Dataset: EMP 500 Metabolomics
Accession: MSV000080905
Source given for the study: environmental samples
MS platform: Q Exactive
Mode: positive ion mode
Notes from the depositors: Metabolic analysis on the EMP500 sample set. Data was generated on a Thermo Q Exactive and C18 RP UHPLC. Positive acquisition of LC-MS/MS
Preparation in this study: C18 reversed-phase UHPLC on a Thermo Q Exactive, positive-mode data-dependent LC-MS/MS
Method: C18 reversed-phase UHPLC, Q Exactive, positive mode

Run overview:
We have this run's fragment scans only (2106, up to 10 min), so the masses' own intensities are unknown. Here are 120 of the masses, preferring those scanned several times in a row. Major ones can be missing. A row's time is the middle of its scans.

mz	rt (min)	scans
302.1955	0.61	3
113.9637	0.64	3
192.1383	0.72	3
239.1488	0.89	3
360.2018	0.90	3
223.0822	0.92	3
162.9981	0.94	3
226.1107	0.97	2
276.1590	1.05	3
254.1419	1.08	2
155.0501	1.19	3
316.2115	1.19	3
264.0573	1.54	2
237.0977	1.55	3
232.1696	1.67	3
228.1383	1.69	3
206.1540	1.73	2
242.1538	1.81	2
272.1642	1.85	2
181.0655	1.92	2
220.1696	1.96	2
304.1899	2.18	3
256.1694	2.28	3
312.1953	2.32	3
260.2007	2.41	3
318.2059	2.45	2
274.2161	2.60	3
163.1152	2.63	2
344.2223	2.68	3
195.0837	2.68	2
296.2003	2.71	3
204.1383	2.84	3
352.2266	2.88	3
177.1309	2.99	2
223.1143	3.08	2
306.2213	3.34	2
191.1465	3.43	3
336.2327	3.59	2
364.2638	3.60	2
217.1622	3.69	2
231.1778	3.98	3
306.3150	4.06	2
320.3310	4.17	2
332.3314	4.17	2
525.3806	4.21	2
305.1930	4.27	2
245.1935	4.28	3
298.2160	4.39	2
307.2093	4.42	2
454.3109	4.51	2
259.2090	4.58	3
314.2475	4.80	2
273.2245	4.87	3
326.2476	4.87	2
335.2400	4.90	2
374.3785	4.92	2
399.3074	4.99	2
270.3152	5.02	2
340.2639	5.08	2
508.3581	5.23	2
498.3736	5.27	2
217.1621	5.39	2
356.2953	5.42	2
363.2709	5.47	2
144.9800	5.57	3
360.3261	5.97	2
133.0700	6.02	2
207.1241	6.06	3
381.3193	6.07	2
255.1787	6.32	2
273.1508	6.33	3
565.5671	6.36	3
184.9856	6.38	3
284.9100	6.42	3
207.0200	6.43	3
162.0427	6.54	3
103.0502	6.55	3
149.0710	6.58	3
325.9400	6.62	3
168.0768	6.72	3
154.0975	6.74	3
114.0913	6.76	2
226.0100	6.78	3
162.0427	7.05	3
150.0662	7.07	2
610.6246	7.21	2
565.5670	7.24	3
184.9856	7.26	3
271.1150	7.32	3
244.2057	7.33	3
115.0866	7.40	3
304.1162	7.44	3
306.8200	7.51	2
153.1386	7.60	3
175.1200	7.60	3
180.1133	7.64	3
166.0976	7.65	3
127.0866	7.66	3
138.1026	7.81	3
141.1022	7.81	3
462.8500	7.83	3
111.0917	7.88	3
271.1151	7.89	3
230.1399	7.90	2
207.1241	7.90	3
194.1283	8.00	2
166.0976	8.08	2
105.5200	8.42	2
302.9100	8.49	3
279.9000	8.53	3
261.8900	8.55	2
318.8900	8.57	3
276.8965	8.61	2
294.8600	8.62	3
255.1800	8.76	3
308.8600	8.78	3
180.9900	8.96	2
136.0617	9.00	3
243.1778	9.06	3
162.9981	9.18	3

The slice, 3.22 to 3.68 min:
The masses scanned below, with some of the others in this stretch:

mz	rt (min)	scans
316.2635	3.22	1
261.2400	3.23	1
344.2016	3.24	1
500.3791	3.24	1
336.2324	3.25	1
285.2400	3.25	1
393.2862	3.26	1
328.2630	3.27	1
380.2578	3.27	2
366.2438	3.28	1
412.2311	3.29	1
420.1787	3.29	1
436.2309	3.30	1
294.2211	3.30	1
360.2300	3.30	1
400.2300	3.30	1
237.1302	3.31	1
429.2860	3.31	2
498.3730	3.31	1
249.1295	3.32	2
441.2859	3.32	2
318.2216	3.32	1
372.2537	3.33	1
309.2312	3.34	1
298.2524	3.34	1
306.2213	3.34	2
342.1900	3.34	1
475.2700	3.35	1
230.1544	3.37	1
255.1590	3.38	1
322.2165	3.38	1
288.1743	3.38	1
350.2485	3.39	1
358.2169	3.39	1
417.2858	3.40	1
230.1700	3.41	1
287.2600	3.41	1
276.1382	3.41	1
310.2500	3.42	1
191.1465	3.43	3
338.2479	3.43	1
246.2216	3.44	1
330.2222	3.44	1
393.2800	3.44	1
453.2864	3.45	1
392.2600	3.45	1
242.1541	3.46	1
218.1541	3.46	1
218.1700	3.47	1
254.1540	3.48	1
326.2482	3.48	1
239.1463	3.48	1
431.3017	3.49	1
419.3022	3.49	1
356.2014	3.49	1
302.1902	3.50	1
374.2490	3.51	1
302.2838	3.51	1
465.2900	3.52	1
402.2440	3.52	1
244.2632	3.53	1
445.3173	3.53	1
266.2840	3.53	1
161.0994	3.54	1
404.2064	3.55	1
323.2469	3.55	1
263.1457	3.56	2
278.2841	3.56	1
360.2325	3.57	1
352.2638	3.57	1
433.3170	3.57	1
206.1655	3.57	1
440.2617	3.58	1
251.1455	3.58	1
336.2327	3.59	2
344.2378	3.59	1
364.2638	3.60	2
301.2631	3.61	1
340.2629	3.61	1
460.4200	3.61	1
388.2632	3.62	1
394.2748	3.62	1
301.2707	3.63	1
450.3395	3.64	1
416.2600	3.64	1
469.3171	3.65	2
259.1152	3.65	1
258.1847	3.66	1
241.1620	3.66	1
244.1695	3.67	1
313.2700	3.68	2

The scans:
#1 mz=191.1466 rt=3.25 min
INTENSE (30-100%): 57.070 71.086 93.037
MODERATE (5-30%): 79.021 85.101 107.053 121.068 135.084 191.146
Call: Likely formula C10H22OS ([M+H]+, ion C10H23OS+).
Annotated peaks: 57.070 C4H9+ | 71.086 C5H11+ | 79.021 C2H7OS+ | 85.101 C6H13+ | 93.037 C3H9OS+ loss of C7H14 | 107.053 C4H11OS+ loss of C6H12 | 121.068 C5H13OS+ loss of C5H10 | 135.084 C6H15OS+ loss of C4H8 | 191.146 precursor

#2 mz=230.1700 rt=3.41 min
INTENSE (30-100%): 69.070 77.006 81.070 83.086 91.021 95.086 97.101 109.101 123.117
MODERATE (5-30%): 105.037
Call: Fragments with one fitting formula: 123.117 C9H15+, 109.101 C8H13+, 97.101 C7H13+, 95.086 C7H11+, 83.086 C6H11+, 81.070 C6H9+, 69.070 C5H9+.

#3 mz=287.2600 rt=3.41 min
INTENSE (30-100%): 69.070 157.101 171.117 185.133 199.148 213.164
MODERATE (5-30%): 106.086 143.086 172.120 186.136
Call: Fragments with one fitting formula: 69.070 C5H9+.

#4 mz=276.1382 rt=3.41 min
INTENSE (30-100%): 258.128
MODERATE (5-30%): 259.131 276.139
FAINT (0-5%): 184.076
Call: Likely formula C19H17NO ([M+H]+, ion C19H18NO+).
Chance of each structure for C19H17NO [M+H]+: (4-methylphenyl)-phenyl-pyridin-2-ylmethanol, Cc1ccc(C(O)(c2ccccc2)c2ccccn2)cc1, p=12% | 1,2-diphenyl-1-pyridin-2-ylethanol, OC(Cc1ccccc1)(c1ccccc1)c1ccccn1, p=9% | none of these, p=79%
Annotated peaks: 184.076 C12H10NO+ loss of C7H8 | 258.128 C19H16N+ loss of H2O | 276.139 precursor

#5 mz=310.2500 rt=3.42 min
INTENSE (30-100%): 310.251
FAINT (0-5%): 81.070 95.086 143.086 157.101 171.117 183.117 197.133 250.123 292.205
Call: Fragments with one fitting formula: 95.086 C7H11+, 81.070 C6H9+.

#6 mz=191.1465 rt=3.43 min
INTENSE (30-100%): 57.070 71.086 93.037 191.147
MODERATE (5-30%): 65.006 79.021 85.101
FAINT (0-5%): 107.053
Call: Likely formula C10H22OS ([M+H]+, ion C10H23OS+).
Annotated peaks: 57.070 C4H9+ | 65.006 CH5OS+ | 71.086 C5H11+ | 79.021 C2H7OS+ | 85.101 C6H13+ | 93.037 C3H9OS+ loss of C7H14 | 107.053 C4H11OS+ loss of C6H12 | 191.147 precursor

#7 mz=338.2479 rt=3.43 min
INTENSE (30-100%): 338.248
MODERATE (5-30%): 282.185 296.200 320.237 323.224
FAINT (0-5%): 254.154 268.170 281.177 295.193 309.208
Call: Composition C23H32NO+; not identified further.
Annotated peaks: 254.154 C17H20NO+ loss of C6H12 | 268.170 C18H22NO+ loss of C5H10 | 281.177 C19H23NO+• | 282.185 C19H24NO+ loss of C4H8 | 295.193 C20H25NO+• | 296.200 C20H26NO+ loss of C3H6 | 309.208 C21H27NO+• | 320.237 C23H30N+ loss of H2O | 323.224 C22H29NO+• | 338.248 precursor

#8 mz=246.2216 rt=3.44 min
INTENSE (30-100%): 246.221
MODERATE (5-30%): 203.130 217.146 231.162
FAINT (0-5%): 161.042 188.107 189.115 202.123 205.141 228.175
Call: No annotation.

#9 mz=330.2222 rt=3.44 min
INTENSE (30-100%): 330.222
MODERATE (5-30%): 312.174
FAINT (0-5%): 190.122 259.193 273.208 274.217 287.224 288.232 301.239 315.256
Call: Unknown.

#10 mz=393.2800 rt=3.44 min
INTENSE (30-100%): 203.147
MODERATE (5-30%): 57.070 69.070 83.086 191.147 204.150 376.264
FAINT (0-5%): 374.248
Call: Fragments with one fitting formula: 83.086 C6H11+, 69.070 C5H9+, 57.070 C4H9+.

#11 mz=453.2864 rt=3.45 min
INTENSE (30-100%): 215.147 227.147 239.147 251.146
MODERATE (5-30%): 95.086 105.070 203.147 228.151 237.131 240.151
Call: The ion at 227.147 would be the monomer if this is a proton-bound dimer. Fragments with one fitting formula: 105.070 C8H9+, 95.086 C7H11+.

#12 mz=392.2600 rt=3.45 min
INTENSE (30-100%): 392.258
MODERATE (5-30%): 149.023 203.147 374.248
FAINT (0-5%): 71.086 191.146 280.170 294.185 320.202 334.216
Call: Neutral losses: H2O to 374.248. Fragments with one fitting formula: 71.086 C5H11+.

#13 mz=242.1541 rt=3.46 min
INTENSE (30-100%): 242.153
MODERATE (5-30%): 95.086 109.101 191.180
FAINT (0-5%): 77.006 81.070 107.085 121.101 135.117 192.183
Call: Ion formula probably C16H20NO+.
Annotated peaks: 81.070 C6H9+ | 95.086 C7H11+ | 107.085 C8H11+ | 109.101 C8H13+ | 121.101 C9H13+ | 135.117 C10H15+ | 242.153 precursor

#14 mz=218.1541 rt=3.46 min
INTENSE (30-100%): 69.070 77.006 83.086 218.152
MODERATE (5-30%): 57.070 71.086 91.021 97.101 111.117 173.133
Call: Neutral losses: CH3NO to 173.133. Fragments with one fitting formula: 173.133 C13H17+, 111.117 C8H15+, 97.101 C7H13+, 83.086 C6H11+, 71.086 C5H11+, 69.070 C5H9+, 57.070 C4H9+.

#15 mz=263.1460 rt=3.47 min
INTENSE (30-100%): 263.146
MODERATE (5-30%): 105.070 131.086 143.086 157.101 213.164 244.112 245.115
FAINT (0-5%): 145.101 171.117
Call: Fragments with one fitting formula: 171.117 C13H15+, 157.101 C12H13+, 145.101 C11H13+, 143.086 C11H11+, 131.086 C10H11+, 105.070 C8H9+.

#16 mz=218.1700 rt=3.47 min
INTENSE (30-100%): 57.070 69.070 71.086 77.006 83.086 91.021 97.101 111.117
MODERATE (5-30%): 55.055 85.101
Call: Fragments with one fitting formula: 111.117 C8H15+, 97.101 C7H13+, 85.101 C6H13+, 83.086 C6H11+, 71.086 C5H11+, 69.070 C5H9+, 57.070 C4H9+, 55.055 C4H7+.

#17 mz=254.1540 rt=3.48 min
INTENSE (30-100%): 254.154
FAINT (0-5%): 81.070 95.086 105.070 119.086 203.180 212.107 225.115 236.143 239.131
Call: Composition C17H20NO+; not identified further.
Annotated peaks: 81.070 C6H9+ | 95.086 C7H11+ | 105.070 C8H9+ | 119.086 C9H11+ | 212.107 C14H14NO+ loss of C3H6 | 225.115 C15H15NO+• | 236.143 C17H18N+ loss of H2O | 239.131 C16H17NO+• | 254.154 precursor

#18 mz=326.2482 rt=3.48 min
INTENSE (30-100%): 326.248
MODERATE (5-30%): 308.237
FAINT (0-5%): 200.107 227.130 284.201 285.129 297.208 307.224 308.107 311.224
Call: Likely formula C22H31NO ([M+H]+, ion C22H32NO+).
Annotated peaks: 200.107 C13H14NO+ | 227.130 C15H17NO+• | 284.201 C19H26NO+ loss of C3H6 | 297.208 C20H27NO+• | 308.237 C22H30N+ loss of H2O | 311.224 C21H29NO+• | 326.248 precursor

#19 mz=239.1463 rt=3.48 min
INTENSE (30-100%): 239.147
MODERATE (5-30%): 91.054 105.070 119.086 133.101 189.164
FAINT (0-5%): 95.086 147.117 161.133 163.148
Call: Composition C14H23OS+; not identified further.
Annotated peaks: 91.054 C7H7+ | 95.086 C7H11+ | 105.070 C8H9+ | 119.086 C9H11+ | 133.101 C10H13+ | 147.117 C11H15+ loss of C3H8OS | 161.133 C12H17+ loss of C2H6OS | 163.148 C12H19+ loss of C2H4OS | 189.164 C14H21+ loss of H2OS | 239.147 precursor

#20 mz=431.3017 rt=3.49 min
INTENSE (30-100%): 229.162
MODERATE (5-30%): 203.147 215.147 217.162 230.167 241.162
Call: Ranked ion formulas (unconfirmed): C24H47O2S2+ 0.23.

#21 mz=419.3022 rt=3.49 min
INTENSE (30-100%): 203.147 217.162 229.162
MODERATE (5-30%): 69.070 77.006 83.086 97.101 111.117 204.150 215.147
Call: Fragments with one fitting formula: 111.117 C8H15+, 97.101 C7H13+, 83.086 C6H11+, 69.070 C5H9+.

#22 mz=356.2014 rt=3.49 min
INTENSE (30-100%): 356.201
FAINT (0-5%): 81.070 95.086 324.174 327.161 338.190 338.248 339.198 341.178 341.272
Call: Probably not a sample metabolite as such: calcium adduct ion, CaC18H35NOCl+.

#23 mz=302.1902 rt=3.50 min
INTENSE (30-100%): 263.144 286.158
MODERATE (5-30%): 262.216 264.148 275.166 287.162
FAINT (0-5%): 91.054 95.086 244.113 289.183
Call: Ranked ion formulas (unconfirmed): C14H28N3O2S+ 0.20.

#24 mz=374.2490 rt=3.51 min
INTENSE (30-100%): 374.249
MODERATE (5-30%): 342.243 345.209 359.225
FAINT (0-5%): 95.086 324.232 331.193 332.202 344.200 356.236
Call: Neutral losses: C3H6 to 332.202. Fragments with one fitting formula: 95.086 C7H11+.

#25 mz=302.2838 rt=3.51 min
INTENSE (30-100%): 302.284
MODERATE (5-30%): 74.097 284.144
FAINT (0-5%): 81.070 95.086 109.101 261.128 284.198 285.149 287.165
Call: Ion formula probably C21H36N+. Another ion of the same compound would help confirm this.

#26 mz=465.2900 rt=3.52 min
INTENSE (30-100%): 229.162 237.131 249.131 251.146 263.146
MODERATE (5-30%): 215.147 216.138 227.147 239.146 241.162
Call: Ranked ion formulas (unconfirmed): C24H41N4O3S+ 0.13.

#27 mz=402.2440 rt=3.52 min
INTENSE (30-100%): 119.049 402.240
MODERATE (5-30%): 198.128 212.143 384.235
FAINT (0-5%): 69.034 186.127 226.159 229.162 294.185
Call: Ranked ion formulas (unconfirmed): C24H36NO2S+ 0.43. Neutral losses: H2O to 384.235. Fragments with one fitting formula: 69.034 C4H5O+.

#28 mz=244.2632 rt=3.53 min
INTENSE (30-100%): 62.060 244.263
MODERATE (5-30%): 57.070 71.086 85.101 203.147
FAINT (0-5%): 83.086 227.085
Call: Likely formula C15H33NO ([M+H]+, ion C15H34NO+).
Chance of each structure for C15H33NO [M+H]+: 2-(tridecan-2-ylamino)ethanol, CCCCCCCCCCCC(C)NCCO, p=15% | none of these, p=85%
Annotated peaks: 57.070 C4H9+ | 62.060 C2H8NO+ | 71.086 C5H11+ | 83.086 C6H11+ | 85.101 C6H13+ | 244.263 precursor

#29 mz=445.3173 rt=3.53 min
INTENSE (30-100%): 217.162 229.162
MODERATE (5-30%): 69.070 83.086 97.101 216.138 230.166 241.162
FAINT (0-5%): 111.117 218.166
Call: Fragments with one fitting formula: 97.101 C7H13+, 83.086 C6H11+, 69.070 C5H9+.

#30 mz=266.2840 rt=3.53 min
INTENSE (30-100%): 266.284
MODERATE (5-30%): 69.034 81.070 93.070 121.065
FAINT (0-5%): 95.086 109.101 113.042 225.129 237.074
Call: Ion formula probably C18H36N+.

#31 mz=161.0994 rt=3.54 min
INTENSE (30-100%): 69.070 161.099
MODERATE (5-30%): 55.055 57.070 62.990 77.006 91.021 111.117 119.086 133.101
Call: Likely formula C8H16OS ([M+H]+, ion C8H17OS+).
Chance of each structure for C8H16OS [M+H]+: 1-sulfinyloctane, CCCCCCCC=S=O, p=22% | 3-butyl-1-oxido-2,3,4,5-tetrahydrothiophen-1-ium, CCCCC1CC[S+]([O-])C1, p=4% | 2,4,6-trimethylthiane 1-oxide, CC1CC(C)S(=O)C(C)C1, p=4% | none of these, p=70%
Annotated peaks: 55.055 C4H7+ | 57.070 C4H9+ | 62.990 CH3OS+ loss of C7H14 | 69.070 C5H9+ loss of C3H8OS | 77.006 C2H5OS+ loss of C6H12 | 91.021 C3H7OS+ loss of C5H10 | 111.117 C8H15+ loss of H2OS | 161.099 precursor

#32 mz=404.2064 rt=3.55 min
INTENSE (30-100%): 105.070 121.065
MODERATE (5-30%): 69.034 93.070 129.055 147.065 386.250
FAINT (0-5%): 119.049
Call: Likely formula C22H26O6 ([M+NH4]+, ion C22H30NO6+).
Chance of each structure for C22H26O6 [M+NH4]+: Cc1ccc(C2OC3COC(c4ccc(C)cc4)OC3C(C(O)CO)O2)cc1, p=47% | Cc1ccc(C2OCC(C(O)C(O)C3COC(c4ccc(C)cc4)O3)O2)cc1, p=9% | Cc1ccccc1C1OC2COC(c3ccccc3C)OC2C(C(O)CO)O1, p=4% | Cc1ccc(C2OCC(C3OC(c4ccc(C)cc4)OC3C(O)CO)O2)cc1, p=3% | none of these, p=37%
Annotated peaks: 69.034 C4H5O+ | 93.070 C7H9+ | 105.070 C8H9+ | 119.049 C8H7O+ | 121.065 C8H9O+ | 129.055 C6H9O3+ | 147.065 C6H11O4+

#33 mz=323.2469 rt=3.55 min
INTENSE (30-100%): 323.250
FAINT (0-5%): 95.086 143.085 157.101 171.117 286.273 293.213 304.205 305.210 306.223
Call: Fragments with one fitting formula: 171.117 C13H15+, 157.101 C12H13+, 143.085 C11H11+, 95.086 C7H11+.

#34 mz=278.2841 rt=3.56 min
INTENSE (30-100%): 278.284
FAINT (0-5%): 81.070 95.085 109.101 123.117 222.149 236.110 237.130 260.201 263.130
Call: Composition C19H36N+; not identified further.
Annotated peaks: 81.070 C6H9+ | 95.085 C7H11+ | 109.101 C8H13+ | 123.117 C9H15+ | 278.284 precursor

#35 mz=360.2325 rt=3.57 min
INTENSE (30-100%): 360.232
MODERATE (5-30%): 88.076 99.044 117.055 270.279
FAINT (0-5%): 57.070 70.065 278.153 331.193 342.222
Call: Neutral losses: H2O to 342.222. Fragments with one fitting formula: 117.055 C5H9O3+, 88.076 C4H10NO+, 70.065 C4H8N+, 57.070 C4H9+.

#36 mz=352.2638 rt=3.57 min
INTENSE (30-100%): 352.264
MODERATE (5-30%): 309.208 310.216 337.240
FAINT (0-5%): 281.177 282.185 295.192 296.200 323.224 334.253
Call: Ion formula probably C24H34NO+.
Annotated peaks: 281.177 C19H23NO+• | 282.185 C19H24NO+ loss of C5H10 | 295.192 C20H25NO+• | 296.200 C20H26NO+ loss of C4H8 | 309.208 C21H27NO+• | 310.216 C21H28NO+ loss of C3H6 | 323.224 C22H29NO+• | 334.253 C24H32N+ loss of H2O | 337.240 C23H31NO+• | 352.264 precursor

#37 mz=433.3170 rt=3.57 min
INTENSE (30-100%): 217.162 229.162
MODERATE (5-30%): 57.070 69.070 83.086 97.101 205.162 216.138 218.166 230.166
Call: Likely formula C12H24OS ([2M+H]+, ion C24H49O2S2+). Another ion of the same compound would help confirm this.
Annotated peaks: 57.070 C4H9+ | 69.070 C5H9+ | 83.086 C6H11+ | 97.101 C7H13+ | 205.162 C11H25OS+ | 217.162 C12H25OS+ | 229.162 C13H25OS+

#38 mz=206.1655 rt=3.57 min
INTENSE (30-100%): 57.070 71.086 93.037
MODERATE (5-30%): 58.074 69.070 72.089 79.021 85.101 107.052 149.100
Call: Likely formula C11H24OS ([M+H]+, ion C11H25OS+). The selected precursor is its M+1 isotope peak.

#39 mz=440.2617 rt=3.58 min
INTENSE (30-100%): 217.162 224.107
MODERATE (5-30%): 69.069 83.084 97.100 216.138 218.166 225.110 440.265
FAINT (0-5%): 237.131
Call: Ranked ion formulas (unconfirmed): C27H38NO2S+ 0.14. Fragments with one fitting formula: 69.069 C5H9+.

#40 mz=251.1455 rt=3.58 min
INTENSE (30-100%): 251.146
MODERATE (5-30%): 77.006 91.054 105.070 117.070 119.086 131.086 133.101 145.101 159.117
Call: Likely formula C15H22OS ([M+H]+, ion C15H23OS+).
Annotated peaks: 77.006 C2H5OS+ | 91.054 C7H7+ | 105.070 C8H9+ | 117.070 C9H9+ | 119.086 C9H11+ | 131.086 C10H11+ | 133.101 C10H13+ | 145.101 C11H13+ | 159.117 C12H15+ loss of C3H8OS | 251.146 precursor

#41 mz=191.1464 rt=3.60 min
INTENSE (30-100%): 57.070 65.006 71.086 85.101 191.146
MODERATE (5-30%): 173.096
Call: Likely formula C10H22OS ([M+H]+, ion C10H23OS+).
Annotated peaks: 57.070 C4H9+ | 65.006 CH5OS+ | 71.086 C5H11+ | 85.101 C6H13+ | 191.146 precursor

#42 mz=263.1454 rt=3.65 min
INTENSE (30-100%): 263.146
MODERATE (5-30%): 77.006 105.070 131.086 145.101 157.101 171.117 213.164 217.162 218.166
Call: Fragments with one fitting formula: 171.117 C13H15+, 157.101 C12H13+, 145.101 C11H13+, 131.086 C10H11+, 105.070 C8H9+.

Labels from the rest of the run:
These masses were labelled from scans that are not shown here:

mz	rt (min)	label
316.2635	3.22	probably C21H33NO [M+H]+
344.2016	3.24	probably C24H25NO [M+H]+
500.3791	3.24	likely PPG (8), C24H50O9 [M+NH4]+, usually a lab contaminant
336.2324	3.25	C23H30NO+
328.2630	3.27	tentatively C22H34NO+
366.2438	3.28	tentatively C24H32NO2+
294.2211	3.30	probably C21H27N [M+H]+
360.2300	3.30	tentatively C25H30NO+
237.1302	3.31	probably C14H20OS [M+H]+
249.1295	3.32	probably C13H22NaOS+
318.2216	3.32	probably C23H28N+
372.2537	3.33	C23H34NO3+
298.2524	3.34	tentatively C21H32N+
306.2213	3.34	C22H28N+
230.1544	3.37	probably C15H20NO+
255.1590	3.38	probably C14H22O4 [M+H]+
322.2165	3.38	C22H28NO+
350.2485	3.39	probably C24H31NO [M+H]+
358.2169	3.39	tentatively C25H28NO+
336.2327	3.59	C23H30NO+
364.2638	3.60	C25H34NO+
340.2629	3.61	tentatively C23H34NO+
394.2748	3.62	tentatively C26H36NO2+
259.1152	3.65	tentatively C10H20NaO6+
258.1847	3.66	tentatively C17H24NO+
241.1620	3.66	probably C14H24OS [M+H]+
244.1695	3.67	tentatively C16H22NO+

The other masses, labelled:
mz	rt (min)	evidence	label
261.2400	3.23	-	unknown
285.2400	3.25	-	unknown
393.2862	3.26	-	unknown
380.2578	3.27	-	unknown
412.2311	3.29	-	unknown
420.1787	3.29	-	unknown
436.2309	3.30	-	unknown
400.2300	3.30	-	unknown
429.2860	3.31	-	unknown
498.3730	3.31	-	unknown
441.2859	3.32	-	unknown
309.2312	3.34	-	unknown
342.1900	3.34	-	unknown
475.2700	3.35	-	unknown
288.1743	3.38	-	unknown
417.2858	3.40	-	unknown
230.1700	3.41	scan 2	unknown
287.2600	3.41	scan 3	unknown
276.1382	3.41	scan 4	probably C19H17NO [M+H]+
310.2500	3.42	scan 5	unknown
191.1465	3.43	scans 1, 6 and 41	probably C10H22OS [M+H]+
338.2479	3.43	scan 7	C23H32NO+
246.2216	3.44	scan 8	unknown
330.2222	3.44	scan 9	unknown
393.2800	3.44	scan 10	unknown
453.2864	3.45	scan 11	unknown
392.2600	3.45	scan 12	unknown
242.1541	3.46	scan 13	tentatively C16H20NO+
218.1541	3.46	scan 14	unknown
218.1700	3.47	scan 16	unknown
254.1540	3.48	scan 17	C17H20NO+
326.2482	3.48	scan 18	probably C22H31NO [M+H]+
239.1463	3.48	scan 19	C14H23OS+
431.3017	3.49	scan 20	unknown
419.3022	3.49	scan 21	unknown
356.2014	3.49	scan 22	probably a calcium adduct ion
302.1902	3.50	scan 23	unknown
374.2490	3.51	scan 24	unknown
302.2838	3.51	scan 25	tentatively C21H36N+
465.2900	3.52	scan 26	unknown
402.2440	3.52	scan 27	unknown
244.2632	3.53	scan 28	probably C15H33NO [M+H]+
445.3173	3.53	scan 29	unknown
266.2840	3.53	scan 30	tentatively C18H36N+
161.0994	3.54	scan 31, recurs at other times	probably C8H16OS [M+H]+ (perhaps background, or a peak's tail)
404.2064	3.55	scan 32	probably C22H26O6 [M+NH4]+
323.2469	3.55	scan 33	unknown
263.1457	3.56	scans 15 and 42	unknown
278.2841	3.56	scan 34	C19H36N+
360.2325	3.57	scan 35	unknown
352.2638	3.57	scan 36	tentatively C24H34NO+
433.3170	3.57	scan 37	probably C12H24OS [2M+H]+
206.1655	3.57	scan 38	perhaps an isotope peak of C11H25OS+
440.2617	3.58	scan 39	unknown
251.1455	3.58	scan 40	probably C15H22OS [M+H]+
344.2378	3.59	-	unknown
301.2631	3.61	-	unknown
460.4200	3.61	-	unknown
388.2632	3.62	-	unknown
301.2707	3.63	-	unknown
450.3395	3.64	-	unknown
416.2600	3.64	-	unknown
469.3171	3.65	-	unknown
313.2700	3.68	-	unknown